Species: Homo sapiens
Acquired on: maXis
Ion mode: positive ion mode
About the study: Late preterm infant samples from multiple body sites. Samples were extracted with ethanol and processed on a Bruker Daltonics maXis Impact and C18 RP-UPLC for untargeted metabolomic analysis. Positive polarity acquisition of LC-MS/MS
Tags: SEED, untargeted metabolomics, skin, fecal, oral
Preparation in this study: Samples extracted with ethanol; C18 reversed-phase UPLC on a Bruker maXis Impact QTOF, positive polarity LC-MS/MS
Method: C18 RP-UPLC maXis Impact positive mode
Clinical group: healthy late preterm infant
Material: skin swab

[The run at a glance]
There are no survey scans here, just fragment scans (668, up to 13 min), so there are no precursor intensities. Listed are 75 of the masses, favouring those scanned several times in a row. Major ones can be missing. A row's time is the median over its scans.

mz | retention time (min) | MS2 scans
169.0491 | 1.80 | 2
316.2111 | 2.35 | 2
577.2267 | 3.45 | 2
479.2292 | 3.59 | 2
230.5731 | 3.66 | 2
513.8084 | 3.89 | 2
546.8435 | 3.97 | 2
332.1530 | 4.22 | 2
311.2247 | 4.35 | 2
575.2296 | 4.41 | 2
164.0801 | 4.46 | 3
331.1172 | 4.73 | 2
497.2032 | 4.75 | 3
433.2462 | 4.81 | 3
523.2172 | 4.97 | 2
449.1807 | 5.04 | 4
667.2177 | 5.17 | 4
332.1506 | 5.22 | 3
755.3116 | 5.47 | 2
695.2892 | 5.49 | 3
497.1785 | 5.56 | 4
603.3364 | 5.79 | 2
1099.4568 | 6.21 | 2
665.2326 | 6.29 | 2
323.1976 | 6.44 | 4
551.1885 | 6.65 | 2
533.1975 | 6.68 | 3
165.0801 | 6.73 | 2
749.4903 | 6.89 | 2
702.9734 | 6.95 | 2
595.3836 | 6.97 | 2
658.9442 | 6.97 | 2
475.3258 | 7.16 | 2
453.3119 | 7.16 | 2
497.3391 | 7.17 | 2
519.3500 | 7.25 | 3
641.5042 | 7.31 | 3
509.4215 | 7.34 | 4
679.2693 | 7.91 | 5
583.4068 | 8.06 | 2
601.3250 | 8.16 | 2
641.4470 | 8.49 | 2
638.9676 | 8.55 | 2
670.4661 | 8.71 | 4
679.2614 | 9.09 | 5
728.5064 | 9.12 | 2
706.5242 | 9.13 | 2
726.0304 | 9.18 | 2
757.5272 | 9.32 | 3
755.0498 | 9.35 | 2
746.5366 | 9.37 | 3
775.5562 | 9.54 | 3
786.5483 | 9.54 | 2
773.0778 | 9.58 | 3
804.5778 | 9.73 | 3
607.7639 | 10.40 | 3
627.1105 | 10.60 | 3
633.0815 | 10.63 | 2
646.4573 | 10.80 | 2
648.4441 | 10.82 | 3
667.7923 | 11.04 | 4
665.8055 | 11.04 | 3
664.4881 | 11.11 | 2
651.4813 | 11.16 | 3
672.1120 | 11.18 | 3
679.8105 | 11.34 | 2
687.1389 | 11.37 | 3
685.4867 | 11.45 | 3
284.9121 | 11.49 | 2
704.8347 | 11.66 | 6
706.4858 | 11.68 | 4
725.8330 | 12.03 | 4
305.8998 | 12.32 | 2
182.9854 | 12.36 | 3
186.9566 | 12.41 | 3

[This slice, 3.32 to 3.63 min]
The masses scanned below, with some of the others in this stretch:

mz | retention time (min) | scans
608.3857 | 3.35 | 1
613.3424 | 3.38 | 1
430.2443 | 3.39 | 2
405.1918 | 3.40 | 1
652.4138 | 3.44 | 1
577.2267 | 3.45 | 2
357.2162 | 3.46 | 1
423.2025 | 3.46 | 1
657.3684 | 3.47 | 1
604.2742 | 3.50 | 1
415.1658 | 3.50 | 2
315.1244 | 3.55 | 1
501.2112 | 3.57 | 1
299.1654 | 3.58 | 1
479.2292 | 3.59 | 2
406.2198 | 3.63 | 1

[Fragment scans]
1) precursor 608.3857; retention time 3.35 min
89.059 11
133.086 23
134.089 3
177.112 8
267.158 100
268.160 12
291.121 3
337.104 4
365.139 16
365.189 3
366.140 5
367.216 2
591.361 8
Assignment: [M+NH4]+ of C26H54O14; best candidate, uncertain: HO-PEG13-OH, OCCOCCOCCOCCOCCOCCOCCOCCOCCOCCOCCOCCOCCO. Confidence 0.69. Likely class: Organooxygen compounds.
Annotated peaks:
  89.059: C4H9O2+
  133.086: C6H13O3+
  177.112: C8H17O4+
  267.158: C15H23O4+
  591.361: C26H55O14+ (NH3 lost)
Candidates for C26H54O14 [M+NH4]+, with the chance of each:
  69% HO-PEG13-OH, OCCOCCOCCOCCOCCOCCOCCOCCOCCOCCOCCOCCOCCO
  31% none of these

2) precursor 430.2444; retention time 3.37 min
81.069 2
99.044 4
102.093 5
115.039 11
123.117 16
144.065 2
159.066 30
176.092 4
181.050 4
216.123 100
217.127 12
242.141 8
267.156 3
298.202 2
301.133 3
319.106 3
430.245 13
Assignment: Likely COC(=O)CCC(=O)OCCN1C(C)(C)CC(OC(=O)CCC(=O)OC)CC1(C)C (C21H35NO8, [M+H]+). Confidence 0.77. Likely class: Carboxylic acids and derivatives.
Annotated peaks:
  102.093: C5H12NO+
  115.039: C5H7O3+ (piece *C(=O)CCC(=O)OC)
  123.117: C9H15+
  159.066: C7H11O4+ (piece *CCOC(=O)CCC(=O)OC)
  216.123: C10H18NO4+
  242.141: C12H20NO4+
  430.245: precursor
Candidates for C21H35NO8 [M+H]+, with the chance of each:
  77% COC(=O)CCC(=O)OCCN1C(C)(C)CC(OC(=O)CCC(=O)OC)CC1(C)C
  23% none of these

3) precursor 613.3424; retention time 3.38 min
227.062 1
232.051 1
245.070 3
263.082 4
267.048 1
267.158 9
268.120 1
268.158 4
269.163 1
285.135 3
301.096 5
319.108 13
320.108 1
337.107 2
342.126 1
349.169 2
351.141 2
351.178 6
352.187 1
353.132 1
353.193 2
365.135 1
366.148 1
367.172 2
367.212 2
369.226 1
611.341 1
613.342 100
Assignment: Elutes with scan 1, and together they fit one molecule, C26H54O14, as [M+NH4]+ there and [M+Na]+ here. That would make the ion C26H54NaO14+.

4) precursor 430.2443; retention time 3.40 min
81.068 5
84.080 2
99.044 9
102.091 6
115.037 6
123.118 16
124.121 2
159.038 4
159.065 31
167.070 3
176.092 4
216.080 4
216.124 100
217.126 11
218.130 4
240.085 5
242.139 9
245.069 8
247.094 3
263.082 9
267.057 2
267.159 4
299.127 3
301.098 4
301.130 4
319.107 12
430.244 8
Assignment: Likely COC(=O)CCC(=O)OCCN1C(C)(C)CC(OC(=O)CCC(=O)OC)CC1(C)C (C21H35NO8, [M+H]+). Confidence 0.76. Likely class: Carboxylic acids and derivatives.
Annotated peaks:
  81.068: C6H9+
  99.044: C5H7O2+
  102.091: C5H12NO+
  123.118: C9H15+
  159.065: C7H11O4+ (piece *CCOC(=O)CCC(=O)OC)
  216.124: C10H18NO4+
  242.139: C12H20NO4+
  245.069: C10H13O7+
  267.159: C15H23O4+
  301.130: C14H21O7+
  430.244: precursor
Candidates for C21H35NO8 [M+H]+, with the chance of each:
  76% COC(=O)CCC(=O)OCCN1C(C)(C)CC(OC(=O)CCC(=O)OC)CC1(C)C
  24% none of these

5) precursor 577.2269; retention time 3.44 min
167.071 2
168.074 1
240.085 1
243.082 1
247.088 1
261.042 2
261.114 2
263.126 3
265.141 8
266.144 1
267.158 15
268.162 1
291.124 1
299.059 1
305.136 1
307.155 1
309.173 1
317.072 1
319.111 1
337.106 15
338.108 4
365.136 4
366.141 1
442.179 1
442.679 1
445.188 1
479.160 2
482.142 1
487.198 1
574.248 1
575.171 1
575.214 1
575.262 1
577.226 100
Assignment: Best ion formula, uncertain: C27H38NaO12+. Confidence 0.58.
Annotated peaks:
  167.071: C9H11O3+
  261.042: C13H9O6+
  261.114: C15H17O4+
  309.173: C17H25O5+
  317.072: C9H17O12+
  337.106: C18H18NaO5+
  365.136: C20H22NaO5+
  479.160: C23H27O11+
  577.226: precursor
Candidates for C27H38O12 [M+Na]+, with the chance of each:
  44% Ssioriside, COc1cc(CC(CO)C(COC2OCC(O)C(O)C2O)Cc2cc(OC)c(O)c(OC)c2)cc(OC)c1O
  56% none of these

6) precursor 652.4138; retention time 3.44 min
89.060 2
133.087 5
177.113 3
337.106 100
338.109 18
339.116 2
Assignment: Best ion formula, uncertain: C28H62NO15+.

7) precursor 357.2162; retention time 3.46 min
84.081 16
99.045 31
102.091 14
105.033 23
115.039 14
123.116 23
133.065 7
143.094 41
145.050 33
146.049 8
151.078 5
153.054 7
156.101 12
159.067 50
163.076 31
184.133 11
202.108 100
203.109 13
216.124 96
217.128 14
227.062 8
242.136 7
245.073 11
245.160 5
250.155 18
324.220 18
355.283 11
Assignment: Reads as magnesium adduct ion (MgC17H34N2O2Cl+). Confidence 0.51.

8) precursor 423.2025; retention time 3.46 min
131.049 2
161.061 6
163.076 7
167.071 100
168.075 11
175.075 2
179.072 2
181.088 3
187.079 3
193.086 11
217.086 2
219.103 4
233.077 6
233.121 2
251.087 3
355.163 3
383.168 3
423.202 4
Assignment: [M+H]+ of C22H30O8; best candidate, uncertain: 5,5'-Dimethoxysecoisolariciresinol, COc1cc(CC(CO)C(CO)Cc2cc(OC)c(O)c(OC)c2)cc(OC)c1O. Confidence 0.57. Likely class: Dibenzylbutane lignans.
Annotated peaks:
  161.061: C10H9O2+
  163.076: C10H11O2+
  167.071: C9H11O3+
  193.086: C11H13O3+
  423.202: precursor
Candidates for C22H30O8 [M+H]+, with the chance of each:
  57% 5,5'-Dimethoxysecoisolariciresinol, COc1cc(CC(CO)C(CO)Cc2cc(OC)c(O)c(OC)c2)cc(OC)c1O
  4% COc1cc(CC(O)C(O)CC(O)CCc2cc(OC)c(O)c(OC)c2)ccc1O
  39% none of these

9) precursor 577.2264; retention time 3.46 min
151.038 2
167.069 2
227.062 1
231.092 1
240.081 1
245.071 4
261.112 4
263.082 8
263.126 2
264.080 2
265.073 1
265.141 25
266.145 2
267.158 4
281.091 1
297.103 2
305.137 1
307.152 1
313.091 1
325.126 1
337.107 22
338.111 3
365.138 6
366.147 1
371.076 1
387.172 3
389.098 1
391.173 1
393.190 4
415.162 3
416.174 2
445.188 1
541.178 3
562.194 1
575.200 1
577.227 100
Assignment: Tentatively Ssioriside, COc1cc(CC(CO)C(COC2OCC(O)C(O)C2O)Cc2cc(OC)c(O)c(OC)c2)cc(OC)c1O or a related isomer (C27H38O12, [M+Na]+). Confidence 0.51. Likely class: Lignan glycosides. Another ion of the same compound would help confirm this.
Annotated peaks:
  337.107: C18H18NaO5+
  365.138: C20H22NaO5+
  577.227: precursor

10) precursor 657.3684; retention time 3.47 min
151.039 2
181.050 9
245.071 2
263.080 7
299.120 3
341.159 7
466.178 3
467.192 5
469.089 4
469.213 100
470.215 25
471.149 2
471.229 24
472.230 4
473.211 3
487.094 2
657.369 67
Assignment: Best ion formula, uncertain: C28H58NaO15+. Another ion of the same compound would help confirm this.

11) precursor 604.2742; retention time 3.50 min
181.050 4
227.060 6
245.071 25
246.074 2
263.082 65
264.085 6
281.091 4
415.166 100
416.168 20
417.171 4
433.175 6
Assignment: Likely formula C30H39N5O7 ([M+Na]+, ion C30H39N5NaO7+). Another ion of the same compound would help confirm this. Confidence 0.71.

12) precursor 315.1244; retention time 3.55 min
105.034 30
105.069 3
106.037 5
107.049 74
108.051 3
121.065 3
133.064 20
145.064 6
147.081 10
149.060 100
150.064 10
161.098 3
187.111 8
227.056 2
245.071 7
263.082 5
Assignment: Likely Diethylene glycol dibenzoate, O=C(OCCOCCOC(=O)c1ccccc1)c1ccccc1 (C18H18O5, [M+H]+). Confidence 0.90. Likely class: Benzene and substituted derivatives.
Annotated peaks:
  105.034: C7H5O+ benzoyl
  107.049: C7H7O+ (piece *C(=O)c1ccccc1)
  133.064: C9H9O+
  145.064: C10H9O+
  147.081: C10H11O+
  149.060: C9H9O2+ (piece *CCOC(=O)c1ccccc1)
  187.111: C13H15O+
Candidates for C18H18O5 [M+H]+, with the chance of each:
  90% Diethylene glycol dibenzoate, O=C(OCCOCCOC(=O)c1ccccc1)c1ccccc1
  10% none of these

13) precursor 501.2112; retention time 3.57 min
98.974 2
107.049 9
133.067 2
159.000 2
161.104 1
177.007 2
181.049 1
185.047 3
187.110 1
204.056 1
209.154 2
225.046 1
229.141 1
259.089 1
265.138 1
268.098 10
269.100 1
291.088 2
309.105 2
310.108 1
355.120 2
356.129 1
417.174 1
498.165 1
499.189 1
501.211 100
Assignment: Tentatively OCC1OC(OC(CCc2ccc(O)cc2)CC(O)CCc2ccc(O)cc2)C(O)C(O)C1O or a related isomer (C25H34O9, [M+Na]+). Another ion of the same compound would help confirm this. Confidence 0.56.
Annotated peaks:
  107.049: C7H7O+
  185.047: C8H9O5+
  291.088: C15H15O6+
  501.211: precursor

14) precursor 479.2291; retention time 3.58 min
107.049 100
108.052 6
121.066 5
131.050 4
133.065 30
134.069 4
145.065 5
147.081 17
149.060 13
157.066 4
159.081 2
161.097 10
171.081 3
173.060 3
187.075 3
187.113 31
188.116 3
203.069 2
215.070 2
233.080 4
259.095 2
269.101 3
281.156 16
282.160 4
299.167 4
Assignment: Appears at about the same time as scan 13, and the two masses fit one molecule, C25H34O9, as [M+Na]+ there and [M+H]+ here. Tentatively OCC1OC(OC(CCc2ccc(O)cc2)CC(O)CCc2ccc(O)cc2)C(O)C(O)C1O or a related isomer (C25H34O9, [M+H]+). Confidence 0.59.
Annotated peaks:
  107.049: C7H7O+
  121.066: C8H9O+
  133.065: C9H9O+
  145.065: C10H9O+
  147.081: C10H11O+
  149.060: C9H9O2+
  161.097: C11H13O+
  187.113: C13H15O+
  233.080: C13H13O4+
  281.156: C19H21O2+

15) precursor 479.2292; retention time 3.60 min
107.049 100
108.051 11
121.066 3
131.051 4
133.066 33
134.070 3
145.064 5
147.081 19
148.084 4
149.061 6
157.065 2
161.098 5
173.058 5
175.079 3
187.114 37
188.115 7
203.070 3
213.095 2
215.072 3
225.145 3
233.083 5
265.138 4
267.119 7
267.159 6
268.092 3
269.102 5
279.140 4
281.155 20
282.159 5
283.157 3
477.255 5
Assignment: Appears at about the same time as scan 13, and the two masses fit one molecule, C25H34O9, as [M+Na]+ there and [M+H]+ here. So this ion is probably C25H35O9+.
Annotated peaks:
  107.049: C7H7O+
  133.066: C9H9O+
  145.064: C10H9O+
  147.081: C10H11O+
  149.061: C9H9O2+
  161.098: C11H13O+
  187.114: C13H15O+
  233.083: C13H13O4+
  267.159: C15H23O4+
  269.102: C13H17O6+
  281.155: C19H21O2+
Candidates for C25H34O9 [M+H]+, with the chance of each:
  23% OCC1OC(OC(CCc2ccc(O)cc2)CC(O)CCc2ccc(O)cc2)C(O)C(O)C1O
  77% none of these

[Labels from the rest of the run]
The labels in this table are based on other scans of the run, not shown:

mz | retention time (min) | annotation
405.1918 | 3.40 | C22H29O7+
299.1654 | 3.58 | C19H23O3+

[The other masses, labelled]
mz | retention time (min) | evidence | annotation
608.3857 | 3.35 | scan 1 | tentatively HO-PEG13-OH, C26H54O14 [M+NH4]+, usually a lab contaminant
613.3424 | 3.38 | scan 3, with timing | probably [M+Na]+ of the molecule that gives 608.3857 (tentatively HO-PEG13-OH), usually a lab contaminant
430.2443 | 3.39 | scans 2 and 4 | likely COC(=O)CCC(=O)OCCN1C(C)(C)CC(OC(=O)CCC(=O)OC)CC1(C)C, C21H35NO8 [M+H]+, usually a lab contaminant
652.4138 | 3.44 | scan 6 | tentatively C28H62NO15+
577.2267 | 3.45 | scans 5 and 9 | tentatively Ssioriside or an isomer, C27H38O12 [M+Na]+
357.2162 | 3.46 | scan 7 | probably a magnesium adduct ion
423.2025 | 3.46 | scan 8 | tentatively 5,5'-Dimethoxysecoisolariciresinol, C22H30O8 [M+H]+
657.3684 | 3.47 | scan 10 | tentatively C28H58NaO15+
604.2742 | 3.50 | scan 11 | probably C30H39N5O7 [M+Na]+
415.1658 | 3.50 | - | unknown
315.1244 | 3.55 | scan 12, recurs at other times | likely Diethylene glycol dibenzoate, C18H18O5 [M+H]+, usually a lab contaminant (perhaps background, or a peak's tail)
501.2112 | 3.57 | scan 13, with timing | probably [M+Na]+ of the molecule that gives 479.2292 (C25H34O9)
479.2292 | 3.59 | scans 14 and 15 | tentatively OCC1OC(OC(CCc2ccc(O)cc2)CC(O)CCc2ccc(O)cc2)C(O)C(O)C1O or an isomer, C25H34O9 [M+H]+
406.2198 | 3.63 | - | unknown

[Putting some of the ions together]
- At 3.35 min, 2 masses probably come from one molecule, tentatively HO-PEG13-OH (C26H54O14), usually a lab contaminant: 608.3857 [M+NH4]+ and 613.3424 [M+Na]+.
- At 3.59 min, 2 masses probably come from one molecule, tentatively OCC1OC(OC(CCc2ccc(O)cc2)CC(O)CCc2ccc(O)cc2)C(O)C(O)C1O or an isomer (C25H34O9): 479.2292 [M+H]+ and 501.2112 [M+Na]+.